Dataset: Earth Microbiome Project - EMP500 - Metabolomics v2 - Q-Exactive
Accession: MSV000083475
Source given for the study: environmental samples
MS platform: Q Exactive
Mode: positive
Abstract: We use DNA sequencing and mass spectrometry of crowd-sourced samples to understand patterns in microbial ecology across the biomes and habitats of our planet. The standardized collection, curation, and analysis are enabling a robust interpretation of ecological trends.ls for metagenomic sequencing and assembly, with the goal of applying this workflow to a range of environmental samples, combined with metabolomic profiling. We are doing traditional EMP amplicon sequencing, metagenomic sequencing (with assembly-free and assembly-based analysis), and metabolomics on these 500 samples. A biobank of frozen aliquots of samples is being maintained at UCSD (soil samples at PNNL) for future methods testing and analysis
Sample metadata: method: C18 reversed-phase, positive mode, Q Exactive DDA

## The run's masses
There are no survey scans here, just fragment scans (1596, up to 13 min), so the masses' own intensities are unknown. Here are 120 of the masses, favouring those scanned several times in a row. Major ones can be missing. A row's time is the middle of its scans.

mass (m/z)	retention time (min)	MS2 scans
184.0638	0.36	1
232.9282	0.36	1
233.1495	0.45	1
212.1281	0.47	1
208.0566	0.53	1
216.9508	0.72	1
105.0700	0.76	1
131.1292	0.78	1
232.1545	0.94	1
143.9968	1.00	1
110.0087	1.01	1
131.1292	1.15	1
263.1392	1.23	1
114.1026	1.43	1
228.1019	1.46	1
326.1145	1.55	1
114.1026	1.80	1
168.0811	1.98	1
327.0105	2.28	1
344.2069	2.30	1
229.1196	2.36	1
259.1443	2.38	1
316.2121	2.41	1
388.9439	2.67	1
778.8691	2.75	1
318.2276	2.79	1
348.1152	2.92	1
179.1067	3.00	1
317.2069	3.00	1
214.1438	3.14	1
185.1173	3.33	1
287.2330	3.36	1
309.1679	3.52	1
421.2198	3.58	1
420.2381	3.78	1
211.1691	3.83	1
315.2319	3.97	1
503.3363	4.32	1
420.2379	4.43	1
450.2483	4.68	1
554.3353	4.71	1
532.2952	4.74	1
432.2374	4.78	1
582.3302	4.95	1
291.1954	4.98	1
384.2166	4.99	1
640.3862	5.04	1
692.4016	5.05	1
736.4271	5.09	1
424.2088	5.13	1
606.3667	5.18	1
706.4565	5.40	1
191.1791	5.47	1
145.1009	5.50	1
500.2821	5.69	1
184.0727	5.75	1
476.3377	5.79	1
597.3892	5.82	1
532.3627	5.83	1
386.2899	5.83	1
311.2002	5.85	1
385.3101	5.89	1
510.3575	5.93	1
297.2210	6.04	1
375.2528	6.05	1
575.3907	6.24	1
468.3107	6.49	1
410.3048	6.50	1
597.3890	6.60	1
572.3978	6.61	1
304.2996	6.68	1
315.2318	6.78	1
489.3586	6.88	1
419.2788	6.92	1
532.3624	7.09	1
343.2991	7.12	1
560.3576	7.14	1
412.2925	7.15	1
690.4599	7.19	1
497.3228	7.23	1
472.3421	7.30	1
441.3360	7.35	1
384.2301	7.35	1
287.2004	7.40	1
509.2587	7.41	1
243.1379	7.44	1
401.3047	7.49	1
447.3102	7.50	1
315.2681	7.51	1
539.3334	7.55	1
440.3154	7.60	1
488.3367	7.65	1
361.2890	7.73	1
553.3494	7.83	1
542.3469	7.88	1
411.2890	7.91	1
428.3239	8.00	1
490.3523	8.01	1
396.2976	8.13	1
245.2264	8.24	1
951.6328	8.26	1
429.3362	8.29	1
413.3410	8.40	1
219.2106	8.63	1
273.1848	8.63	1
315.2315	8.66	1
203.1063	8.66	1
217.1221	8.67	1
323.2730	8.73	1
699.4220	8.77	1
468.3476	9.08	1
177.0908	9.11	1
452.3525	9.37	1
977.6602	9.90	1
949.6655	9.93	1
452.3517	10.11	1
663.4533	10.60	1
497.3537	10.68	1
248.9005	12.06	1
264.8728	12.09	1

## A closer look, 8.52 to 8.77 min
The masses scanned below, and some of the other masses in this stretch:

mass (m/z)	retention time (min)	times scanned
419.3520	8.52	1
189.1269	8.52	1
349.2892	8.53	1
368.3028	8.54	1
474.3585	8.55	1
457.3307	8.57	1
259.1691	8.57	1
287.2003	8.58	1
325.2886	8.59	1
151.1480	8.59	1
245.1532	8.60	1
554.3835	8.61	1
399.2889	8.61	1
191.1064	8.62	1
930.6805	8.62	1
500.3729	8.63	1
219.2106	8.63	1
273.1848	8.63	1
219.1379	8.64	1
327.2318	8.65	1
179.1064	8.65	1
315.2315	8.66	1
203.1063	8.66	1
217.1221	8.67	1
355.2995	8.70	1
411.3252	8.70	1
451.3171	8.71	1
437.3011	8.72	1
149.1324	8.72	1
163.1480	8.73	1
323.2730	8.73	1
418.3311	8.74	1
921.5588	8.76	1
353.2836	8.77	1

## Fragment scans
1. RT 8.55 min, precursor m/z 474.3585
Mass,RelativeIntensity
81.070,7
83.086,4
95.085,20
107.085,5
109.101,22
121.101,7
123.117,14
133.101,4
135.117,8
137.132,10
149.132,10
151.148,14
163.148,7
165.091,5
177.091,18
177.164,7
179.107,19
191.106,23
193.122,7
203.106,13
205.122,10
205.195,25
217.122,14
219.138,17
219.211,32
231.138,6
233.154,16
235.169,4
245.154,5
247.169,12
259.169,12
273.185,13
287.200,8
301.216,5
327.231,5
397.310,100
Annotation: [M+NH4]+ of C29H44O4; a weak lead is CCC1(C)CCCC2(C)C1CCC1(C)C2CC(OC(C)=O)C2(C)C3=C(CCC12)C(C)OC3=O or something close to it. Estimated probability 0.51. Class: Prenol lipids.
Fragment ions:
- 397.310 = C27H41O2+ (loss of C2H7NO2)
- 327.231 = C22H31O2+
- 301.216 = C20H29O2+
- 287.200 = C19H27O2+
- 273.185 = C18H25O2+
- 259.169 = C17H23O2+
- 247.169 = C16H23O2+
- 245.154 = C16H21O2+
- 233.154 = C15H21O2+
- 231.138 = C15H19O2+
- 219.211 = C16H27+
- 219.138 = C14H19O2+
- 217.122 = C14H17O2+
- 205.195 = C15H25+
- 205.122 = C13H17O2+
- 203.106 = C13H15O2+
- 193.122 = C12H17O2+
- 191.106 = C12H15O2+
- 179.107 = C11H15O2+
- 177.164 = C13H21+
- 177.091 = C11H13O2+
- 165.091 = C10H13O2+
- 163.148 = C12H19+
- 151.148 = C11H19+
- 149.132 = C11H17+
- 137.132 = C10H17+
- 109.101 = C8H13+
- 107.085 = C8H11+
- 95.085 = C7H11+
- 81.070 = C6H9+
Candidates for C29H44O4 [M+NH4]+, with the chance of each:
- CCC1(C)CCCC2(C)C1CCC1(C)C2CC(OC(C)=O)C2(C)C3=C(CCC12)C(C)OC3=O (0.25)
- not listed (0.75)

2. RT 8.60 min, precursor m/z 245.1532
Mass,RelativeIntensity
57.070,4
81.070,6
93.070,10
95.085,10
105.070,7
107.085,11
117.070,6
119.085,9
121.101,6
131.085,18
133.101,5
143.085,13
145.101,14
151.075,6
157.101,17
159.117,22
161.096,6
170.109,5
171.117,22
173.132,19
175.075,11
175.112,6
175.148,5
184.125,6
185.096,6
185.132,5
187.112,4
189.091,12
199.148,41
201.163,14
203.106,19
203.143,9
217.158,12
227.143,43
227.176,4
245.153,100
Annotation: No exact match. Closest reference: parthenolide, C=C1C(=O)OC2C1CCC(C)=CCCC1(C)OC21 ([M+H-H2O]+ 231.1380), shifted by +14.0157 (+CH2). Ion formula C16H21O2+. Probably one more CH2 (methylated form or homolog); the site is not known. The link is tentative.
Fragment ions:
- 245.153 = C16H21O2+ (precursor)
- 227.143 = C16H19O+ (loss of H2O)
- 217.158 = C15H21O+ (loss of CO)
- 203.143 = C14H19O+ (loss of C2H2O)
- 203.106 = C13H15O2+ (loss of C3H6)
- 201.163 = C15H21+ (loss of CO2)
- 199.148 = C15H19+ (loss of CH2O2)
- 189.091 = C12H13O2+ (loss of C4H8)
- 187.112 = C13H15O+ (loss of C3H6O)
- 185.132 = C14H17+ (loss of C2H4O2)
- 185.096 = C13H13O+ (loss of C3H8O)
- 184.125 = C14H16+•
- 175.112 = C12H15O+ (loss of C4H6O)
- 175.075 = C11H11O2+ (loss of C5H10)
- 173.132 = C13H17+ (loss of C3H4O2)
- 171.117 = C13H15+ (loss of C3H6O2)
- 170.109 = C13H14+•
- 161.096 = C11H13O+ (loss of C5H8O)
- 159.117 = C12H15+ (loss of C4H6O2)
- 157.101 = C12H13+ (loss of C4H8O2)
- 151.075 = C9H11O2+ (loss of C7H10)
- 145.101 = C11H13+
- 143.085 = C11H11+
- 131.085 = C10H11+
- 119.085 = C9H11+
- 117.070 = C9H9+
- 107.085 = C8H11+
- 105.070 = C8H9+
- 95.085 = C7H11+
- 93.070 = C7H9+
- 81.070 = C6H9+

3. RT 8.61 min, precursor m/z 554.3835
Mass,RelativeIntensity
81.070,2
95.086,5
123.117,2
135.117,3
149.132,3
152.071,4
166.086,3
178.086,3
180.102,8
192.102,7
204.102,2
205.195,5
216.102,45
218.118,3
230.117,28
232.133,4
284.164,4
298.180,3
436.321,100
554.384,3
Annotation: Ion C34H52NO5+, likely [M+H]+ of C34H51NO5; structure open. Estimated probability 0.76.
Fragment ions:
- 554.384 = C34H52NO5+ (precursor)
- 436.321 = C29H42NO2+
- 230.117 = C14H16NO2+
- 216.102 = C13H14NO2+
- 205.195 = C15H25+
- 192.102 = C11H14NO2+
- 180.102 = C10H14NO2+
- 152.071 = C8H10NO2+
- 95.086 = C7H11+

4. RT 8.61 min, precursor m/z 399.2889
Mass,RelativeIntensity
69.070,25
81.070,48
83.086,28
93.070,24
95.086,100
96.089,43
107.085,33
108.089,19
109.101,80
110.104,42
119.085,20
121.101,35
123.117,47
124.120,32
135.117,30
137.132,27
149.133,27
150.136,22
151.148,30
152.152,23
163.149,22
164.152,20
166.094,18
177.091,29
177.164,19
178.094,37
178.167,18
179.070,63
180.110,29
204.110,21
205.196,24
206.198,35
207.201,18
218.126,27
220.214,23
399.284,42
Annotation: Tentative composition C26H39O3+. Estimated probability 0.83. Class: Prenol lipids.
Fragment ions:
- 205.196 = C15H25+
- 179.070 = C10H11O3+
- 177.164 = C13H21+
- 177.091 = C11H13O2+
- 163.149 = C12H19+
- 151.148 = C11H19+
- 149.133 = C11H17+
- 137.132 = C10H17+
- 119.085 = C9H11+
- 109.101 = C8H13+
- 107.085 = C8H11+
- 95.086 = C7H11+
- 93.070 = C7H9+
- 83.086 = C6H11+
- 81.070 = C6H9+
- 69.070 = C5H9+

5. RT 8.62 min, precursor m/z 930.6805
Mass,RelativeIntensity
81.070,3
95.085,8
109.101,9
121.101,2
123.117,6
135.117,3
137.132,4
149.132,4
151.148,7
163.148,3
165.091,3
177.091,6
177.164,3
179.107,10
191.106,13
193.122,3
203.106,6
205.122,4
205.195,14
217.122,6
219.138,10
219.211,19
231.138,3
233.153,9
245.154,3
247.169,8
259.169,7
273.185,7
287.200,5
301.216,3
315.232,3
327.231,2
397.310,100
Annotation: Comes out with scan 1, and together they fit one molecule, C29H44O4, as [M+NH4]+ there and [2M+NH4]+ here. The ion is then C58H92NO8+.
Fragment ions:
- 397.310 = C27H41O2+
- 287.200 = C19H27O2+
- 273.185 = C18H25O2+
- 259.169 = C17H23O2+
- 247.169 = C16H23O2+
- 233.153 = C15H21O2+
- 219.211 = C16H27+
- 219.138 = C14H19O2+
- 217.122 = C14H17O2+
- 205.195 = C15H25+
- 205.122 = C13H17O2+
- 203.106 = C13H15O2+
- 191.106 = C12H15O2+
- 179.107 = C11H15O2+
- 177.091 = C11H13O2+
- 151.148 = C11H19+
- 149.132 = C11H17+
- 137.132 = C10H17+
- 109.101 = C8H13+
- 95.085 = C7H11+

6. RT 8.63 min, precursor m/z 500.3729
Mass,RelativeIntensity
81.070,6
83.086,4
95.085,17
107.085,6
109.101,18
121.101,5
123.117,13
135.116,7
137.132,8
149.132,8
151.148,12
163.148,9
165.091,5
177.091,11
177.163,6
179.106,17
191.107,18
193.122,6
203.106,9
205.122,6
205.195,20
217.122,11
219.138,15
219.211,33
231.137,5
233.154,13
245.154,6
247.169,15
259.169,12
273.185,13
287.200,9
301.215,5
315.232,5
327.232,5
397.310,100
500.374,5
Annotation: The ion is C31H50NO4+. Estimated probability 0.98.
Fragment ions:
- 500.374 = C31H50NO4+ (precursor)
- 397.310 = C27H41O2+
- 327.232 = C22H31O2+
- 315.232 = C21H31O2+
- 301.215 = C20H29O2+
- 287.200 = C19H27O2+
- 273.185 = C18H25O2+
- 259.169 = C17H23O2+
- 247.169 = C16H23O2+
- 245.154 = C16H21O2+
- 233.154 = C15H21O2+
- 231.137 = C15H19O2+
- 219.211 = C16H27+
- 219.138 = C14H19O2+
- 217.122 = C14H17O2+
- 205.195 = C15H25+
- 205.122 = C13H17O2+
- 203.106 = C13H15O2+
- 193.122 = C12H17O2+
- 191.107 = C12H15O2+
- 179.106 = C11H15O2+
- 177.163 = C13H21+
- 177.091 = C11H13O2+
- 165.091 = C10H13O2+
- 163.148 = C12H19+
- 151.148 = C11H19+
- 149.132 = C11H17+
- 137.132 = C10H17+
- 109.101 = C8H13+
- 107.085 = C8H11+
- 95.085 = C7H11+
- 83.086 = C6H11+
- 81.070 = C6H9+

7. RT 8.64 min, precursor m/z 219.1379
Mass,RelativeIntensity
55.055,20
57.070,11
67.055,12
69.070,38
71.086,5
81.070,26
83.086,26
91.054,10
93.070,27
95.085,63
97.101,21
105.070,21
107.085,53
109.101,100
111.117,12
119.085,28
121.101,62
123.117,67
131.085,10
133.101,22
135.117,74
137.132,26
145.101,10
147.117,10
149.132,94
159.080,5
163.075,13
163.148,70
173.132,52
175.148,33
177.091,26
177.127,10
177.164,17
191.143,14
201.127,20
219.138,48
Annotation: The ion is C14H19O2+. Estimated probability 1.00.
Fragment ions:
- 219.138 = C14H19O2+ (precursor)
- 201.127 = C14H17O+ (loss of H2O)
- 191.143 = C13H19O+ (loss of CO)
- 177.127 = C12H17O+ (loss of C2H2O)
- 177.091 = C11H13O2+ (loss of C3H6)
- 175.148 = C13H19+ (loss of CO2)
- 173.132 = C13H17+ (loss of CH2O2)
- 163.148 = C12H19+ (loss of C2O2)
- 163.075 = C10H11O2+ (loss of C4H8)
- 159.080 = C11H11O+ (loss of C3H8O)
- 149.132 = C11H17+ (loss of C3H2O2)
- 147.117 = C11H15+ (loss of C3H4O2)
- 145.101 = C11H13+ (loss of C3H6O2)
- 137.132 = C10H17+ (loss of C4H2O2)
- 131.085 = C10H11+ (loss of C4H8O2)
- 119.085 = C9H11+
- 111.117 = C8H15+
- 109.101 = C8H13+
- 107.085 = C8H11+
- 105.070 = C8H9+
- 97.101 = C7H13+
- 95.085 = C7H11+
- 93.070 = C7H9+
- 91.054 = C7H7+
- 83.086 = C6H11+
- 81.070 = C6H9+
- 71.086 = C5H11+
- 69.070 = C5H9+
- 67.055 = C5H7+
- 57.070 = C4H9+
- 55.055 = C4H7+

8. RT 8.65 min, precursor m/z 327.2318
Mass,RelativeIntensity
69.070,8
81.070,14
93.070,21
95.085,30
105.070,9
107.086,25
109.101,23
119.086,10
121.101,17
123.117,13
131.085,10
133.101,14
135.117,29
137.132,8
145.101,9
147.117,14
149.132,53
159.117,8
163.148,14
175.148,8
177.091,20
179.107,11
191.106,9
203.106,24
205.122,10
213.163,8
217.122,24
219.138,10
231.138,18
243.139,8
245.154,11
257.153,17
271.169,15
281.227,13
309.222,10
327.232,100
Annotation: The ion is C22H31O2+. Estimated probability 1.00.
Fragment ions:
- 327.232 = C22H31O2+ (precursor)
- 309.222 = C22H29O+ (loss of H2O)
- 281.227 = C21H29+ (loss of CH2O2)
- 271.169 = C18H23O2+ (loss of C4H8)
- 257.153 = C17H21O2+ (loss of C5H10)
- 245.154 = C16H21O2+ (loss of C6H10)
- 243.139 = C16H19O2+ (loss of C6H12)
- 231.138 = C15H19O2+ (loss of C7H12)
- 219.138 = C14H19O2+
- 217.122 = C14H17O2+
- 213.163 = C16H21+
- 205.122 = C13H17O2+
- 203.106 = C13H15O2+
- 191.106 = C12H15O2+
- 179.107 = C11H15O2+
- 177.091 = C11H13O2+
- 175.148 = C13H19+
- 163.148 = C12H19+
- 159.117 = C12H15+
- 149.132 = C11H17+
- 147.117 = C11H15+
- 145.101 = C11H13+
- 137.132 = C10H17+
- 131.085 = C10H11+
- 119.086 = C9H11+
- 109.101 = C8H13+
- 107.086 = C8H11+
- 105.070 = C8H9+
- 95.085 = C7H11+
- 93.070 = C7H9+
- 81.070 = C6H9+
- 69.070 = C5H9+

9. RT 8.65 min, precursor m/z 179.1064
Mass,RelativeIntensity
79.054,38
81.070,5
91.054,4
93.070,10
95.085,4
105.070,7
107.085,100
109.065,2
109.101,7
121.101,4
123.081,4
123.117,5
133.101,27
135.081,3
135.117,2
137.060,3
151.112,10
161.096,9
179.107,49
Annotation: The ion is C11H15O2+. Estimated probability 1.00.
Fragment ions:
- 179.107 = C11H15O2+ (precursor)
- 161.096 = C11H13O+ (loss of H2O)
- 151.112 = C10H15O+ (loss of CO)
- 123.081 = C8H11O+ (loss of C3H4O)
- 109.101 = C8H13+ (loss of C3H2O2)
- 107.085 = C8H11+ (loss of C3H4O2)
- 105.070 = C8H9+ (loss of C3H6O2)
- 93.070 = C7H9+ (loss of C4H6O2)
- 81.070 = C6H9+ (loss of C5H6O2)
- 79.054 = C6H7+

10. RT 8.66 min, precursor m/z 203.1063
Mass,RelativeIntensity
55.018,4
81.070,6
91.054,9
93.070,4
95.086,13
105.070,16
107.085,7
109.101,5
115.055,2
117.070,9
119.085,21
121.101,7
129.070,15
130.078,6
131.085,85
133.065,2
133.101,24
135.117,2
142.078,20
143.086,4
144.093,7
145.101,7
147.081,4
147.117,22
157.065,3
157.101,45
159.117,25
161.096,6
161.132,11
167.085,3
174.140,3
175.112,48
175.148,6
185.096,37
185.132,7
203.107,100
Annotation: The ion is C13H15O2+. Estimated probability 1.00.
Fragment ions:
- 203.107 = C13H15O2+ (precursor)
- 185.096 = C13H13O+ (loss of H2O)
- 175.112 = C12H15O+ (loss of CO)
- 167.085 = C13H11+ (loss of 2 H2O)
- 161.096 = C11H13O+ (loss of C2H2O)
- 159.117 = C12H15+ (loss of CO2)
- 157.101 = C12H13+ (loss of CH2O2)
- 147.117 = C11H15+ (loss of C2O2)
- 147.081 = C10H11O+ (loss of C3H4O)
- 145.101 = C11H13+ (loss of C2H2O2)
- 143.086 = C11H11+ (loss of C2H4O2)
- 142.078 = C11H10+•
- 131.085 = C10H11+ (loss of C3H4O2)
- 129.070 = C10H9+ (loss of C3H6O2)
- 119.085 = C9H11+ (loss of C4H4O2)
- 117.070 = C9H9+ (loss of C4H6O2)
- 107.085 = C8H11+ (loss of C5H4O2)
- 105.070 = C8H9+ (loss of C5H6O2)
- 95.086 = C7H11+
- 93.070 = C7H9+
- 91.054 = C7H7+
- 81.070 = C6H9+
- 55.018 = C3H3O+

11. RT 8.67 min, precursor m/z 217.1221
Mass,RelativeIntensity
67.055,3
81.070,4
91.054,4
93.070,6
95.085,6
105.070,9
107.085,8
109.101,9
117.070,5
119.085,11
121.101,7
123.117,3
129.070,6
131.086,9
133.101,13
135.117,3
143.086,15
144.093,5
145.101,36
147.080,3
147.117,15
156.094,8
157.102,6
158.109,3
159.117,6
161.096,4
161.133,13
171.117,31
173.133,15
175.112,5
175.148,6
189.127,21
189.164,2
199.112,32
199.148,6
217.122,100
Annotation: The ion is C14H17O2+. Estimated probability 1.00.
Fragment ions:
- 217.122 = C14H17O2+ (precursor)
- 199.112 = C14H15O+ (loss of H2O)
- 189.127 = C13H17O+ (loss of CO)
- 175.112 = C12H15O+ (loss of C2H2O)
- 173.133 = C13H17+ (loss of CO2)
- 171.117 = C13H15+ (loss of CH2O2)
- 161.133 = C12H17+ (loss of C2O2)
- 161.096 = C11H13O+ (loss of C3H4O)
- 159.117 = C12H15+ (loss of C2H2O2)
- 157.102 = C12H13+ (loss of C2H4O2)
- 156.094 = C12H12+•
- 147.117 = C11H15+ (loss of C3H2O2)
- 147.080 = C10H11O+ (loss of C4H6O)
- 145.101 = C11H13+ (loss of C3H4O2)
- 144.093 = C11H12+•
- 143.086 = C11H11+ (loss of C3H6O2)
- 131.086 = C10H11+ (loss of C4H6O2)
- 129.070 = C10H9+ (loss of C4H8O2)
- 119.085 = C9H11+ (loss of C5H6O2)
- 117.070 = C9H9+
- 109.101 = C8H13+
- 107.085 = C8H11+
- 105.070 = C8H9+
- 95.085 = C7H11+
- 93.070 = C7H9+
- 91.054 = C7H7+
- 81.070 = C6H9+
- 67.055 = C5H7+

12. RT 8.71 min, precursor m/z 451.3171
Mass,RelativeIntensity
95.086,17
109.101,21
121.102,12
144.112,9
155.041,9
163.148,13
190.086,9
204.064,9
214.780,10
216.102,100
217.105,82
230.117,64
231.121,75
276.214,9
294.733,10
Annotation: Tentative composition C23H48O6P+. A better scan would help confirm this.

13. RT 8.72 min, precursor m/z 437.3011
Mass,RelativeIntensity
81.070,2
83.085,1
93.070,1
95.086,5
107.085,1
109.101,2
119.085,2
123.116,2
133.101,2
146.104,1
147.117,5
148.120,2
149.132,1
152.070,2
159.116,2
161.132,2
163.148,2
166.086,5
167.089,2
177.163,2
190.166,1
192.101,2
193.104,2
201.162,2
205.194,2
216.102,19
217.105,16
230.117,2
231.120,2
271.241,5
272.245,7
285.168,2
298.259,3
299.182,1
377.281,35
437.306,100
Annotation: Precursor loses C2H4O2 to 377.281. By mass alone: 163.148 C12H19+, 159.116 C12H15+, 147.117 C11H15+, 109.101 C8H13+, 95.086 C7H11+, 81.070 C6H9+.

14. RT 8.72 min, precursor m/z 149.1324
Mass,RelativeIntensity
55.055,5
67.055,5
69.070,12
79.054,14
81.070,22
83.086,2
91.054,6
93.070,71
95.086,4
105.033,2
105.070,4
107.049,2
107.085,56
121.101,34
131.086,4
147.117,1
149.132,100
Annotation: The ion is C11H17+. Estimated probability 1.00.
Fragment ions:
- 149.132 = C11H17+ (precursor)
- 107.085 = C8H11+ (loss of C3H6)
- 105.070 = C8H9+ (loss of C3H8)
- 95.086 = C7H11+ (loss of C4H6)
- 93.070 = C7H9+ (loss of C4H8)
- 91.054 = C7H7+ (loss of C4H10)
- 81.070 = C6H9+ (loss of C5H8)
- 79.054 = C6H7+ (loss of C5H10)
- 69.070 = C5H9+ (loss of C6H8)
- 67.055 = C5H7+ (loss of C6H10)
- 55.055 = C4H7+ (loss of C7H10)

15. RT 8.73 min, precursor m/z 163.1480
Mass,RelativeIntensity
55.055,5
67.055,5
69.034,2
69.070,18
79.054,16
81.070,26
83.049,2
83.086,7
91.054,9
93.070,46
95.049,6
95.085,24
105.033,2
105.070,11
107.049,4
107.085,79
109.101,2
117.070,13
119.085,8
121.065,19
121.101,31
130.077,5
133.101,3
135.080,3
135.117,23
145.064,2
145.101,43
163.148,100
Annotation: The ion is C12H19+. Estimated probability 1.00.
Fragment ions:
- 163.148 = C12H19+ (precursor)
- 119.085 = C9H11+ (loss of C3H8)
- 107.085 = C8H11+ (loss of C4H8)
- 105.070 = C8H9+ (loss of C4H10)
- 95.085 = C7H11+ (loss of C5H8)
- 93.070 = C7H9+ (loss of C5H10)
- 91.054 = C7H7+ (loss of C5H12)
- 83.086 = C6H11+ (loss of C6H8)
- 81.070 = C6H9+ (loss of C6H10)
- 79.054 = C6H7+ (loss of C6H12)
- 69.070 = C5H9+ (loss of C7H10)
- 67.055 = C5H7+ (loss of C7H12)
- 55.055 = C4H7+

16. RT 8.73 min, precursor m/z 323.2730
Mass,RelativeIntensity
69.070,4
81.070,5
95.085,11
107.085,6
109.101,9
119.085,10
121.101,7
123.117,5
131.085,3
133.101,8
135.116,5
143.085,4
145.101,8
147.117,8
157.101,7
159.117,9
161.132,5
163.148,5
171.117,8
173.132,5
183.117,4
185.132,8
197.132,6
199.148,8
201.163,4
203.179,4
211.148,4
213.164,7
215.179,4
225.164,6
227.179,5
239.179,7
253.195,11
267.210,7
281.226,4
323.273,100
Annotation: The ion is C24H35+. Estimated probability 0.93.
Fragment ions:
- 323.273 = C24H35+ (precursor)
- 281.226 = C21H29+ (loss of C3H6)
- 267.210 = C20H27+ (loss of C4H8)
- 253.195 = C19H25+ (loss of C5H10)
- 239.179 = C18H23+ (loss of C6H12)
- 227.179 = C17H23+ (loss of C7H12)
- 225.164 = C17H21+ (loss of C7H14)
- 215.179 = C16H23+
- 213.164 = C16H21+
- 211.148 = C16H19+
- 203.179 = C15H23+
- 201.163 = C15H21+
- 199.148 = C15H19+
- 197.132 = C15H17+
- 185.132 = C14H17+
- 183.117 = C14H15+
- 173.132 = C13H17+
- 171.117 = C13H15+
- 163.148 = C12H19+
- 161.132 = C12H17+
- 159.117 = C12H15+
- 157.101 = C12H13+
- 147.117 = C11H15+
- 145.101 = C11H13+
- 143.085 = C11H11+
- 131.085 = C10H11+
- 119.085 = C9H11+
- 109.101 = C8H13+
- 107.085 = C8H11+
- 95.085 = C7H11+
- 81.070 = C6H9+
- 69.070 = C5H9+

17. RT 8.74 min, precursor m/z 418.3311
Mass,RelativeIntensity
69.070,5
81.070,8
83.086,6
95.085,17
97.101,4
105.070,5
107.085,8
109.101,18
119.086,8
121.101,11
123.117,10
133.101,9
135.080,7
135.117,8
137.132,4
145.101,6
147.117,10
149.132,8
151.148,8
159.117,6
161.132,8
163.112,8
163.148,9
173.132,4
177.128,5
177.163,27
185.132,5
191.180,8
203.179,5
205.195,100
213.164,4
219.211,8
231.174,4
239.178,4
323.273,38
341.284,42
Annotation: The ion is C26H44NO3+. Estimated probability 1.00.
Fragment ions:
- 341.284 = C24H37O+ (loss of C2H7NO2)
- 323.273 = C24H35+
- 231.174 = C16H23O+
- 219.211 = C16H27+
- 205.195 = C15H25+
- 203.179 = C15H23+
- 191.180 = C14H23+
- 185.132 = C14H17+
- 177.163 = C13H21+
- 177.128 = C12H17O+
- 163.148 = C12H19+
- 163.112 = C11H15O+
- 161.132 = C12H17+
- 159.117 = C12H15+
- 151.148 = C11H19+
- 149.132 = C11H17+
- 147.117 = C11H15+
- 145.101 = C11H13+
- 135.080 = C9H11O+
- 119.086 = C9H11+
- 109.101 = C8H13+
- 107.085 = C8H11+
- 105.070 = C8H9+
- 95.085 = C7H11+
- 83.086 = C6H11+
- 81.070 = C6H9+
- 69.070 = C5H9+

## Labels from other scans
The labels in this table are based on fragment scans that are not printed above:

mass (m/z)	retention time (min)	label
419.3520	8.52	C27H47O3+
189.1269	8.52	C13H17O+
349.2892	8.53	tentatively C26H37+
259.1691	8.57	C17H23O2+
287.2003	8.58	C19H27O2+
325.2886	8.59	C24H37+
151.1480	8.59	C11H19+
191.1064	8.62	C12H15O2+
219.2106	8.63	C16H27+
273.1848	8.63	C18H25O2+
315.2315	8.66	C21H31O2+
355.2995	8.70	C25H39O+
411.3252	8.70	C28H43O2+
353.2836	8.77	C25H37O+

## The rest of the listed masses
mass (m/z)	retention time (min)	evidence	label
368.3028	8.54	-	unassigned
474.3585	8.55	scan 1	tentatively CCC1(C)CCCC2(C)C1CCC1(C)C2CC(OC(C)=O)C2(C)C3=C(CCC12)C(C)OC3=O or an isomer, C29H44O4 [M+NH4]+
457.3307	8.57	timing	probably [M+H]+ of the molecule that gives 474.3585 (C29H44O4)
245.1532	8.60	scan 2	C16H21O2+
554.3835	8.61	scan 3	probably C34H51NO5 [M+H]+
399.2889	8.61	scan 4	tentatively C26H39O3+
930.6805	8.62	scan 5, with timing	probably [2M+NH4]+ of the molecule that gives 474.3585 (C29H44O4)
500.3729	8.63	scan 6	C31H50NO4+
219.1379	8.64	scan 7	C14H19O2+
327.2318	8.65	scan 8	C22H31O2+
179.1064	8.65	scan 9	C11H15O2+
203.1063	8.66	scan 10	C13H15O2+
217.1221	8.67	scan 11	C14H17O2+
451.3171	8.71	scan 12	tentatively C23H48O6P+
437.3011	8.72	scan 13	unassigned
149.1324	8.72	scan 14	C11H17+
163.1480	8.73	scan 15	C12H19+
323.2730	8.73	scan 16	C24H35+
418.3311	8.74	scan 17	C26H44NO3+
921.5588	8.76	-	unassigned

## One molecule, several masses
- At 8.55 min, 3 masses probably come from one molecule, tentatively CCC1(C)CCCC2(C)C1CCC1(C)C2CC(OC(C)=O)C2(C)C3=C(CCC12)C(C)OC3=O or an isomer (C29H44O4): 474.3585 [M+NH4]+, 457.3307 [M+H]+ and 930.6805 [2M+NH4]+.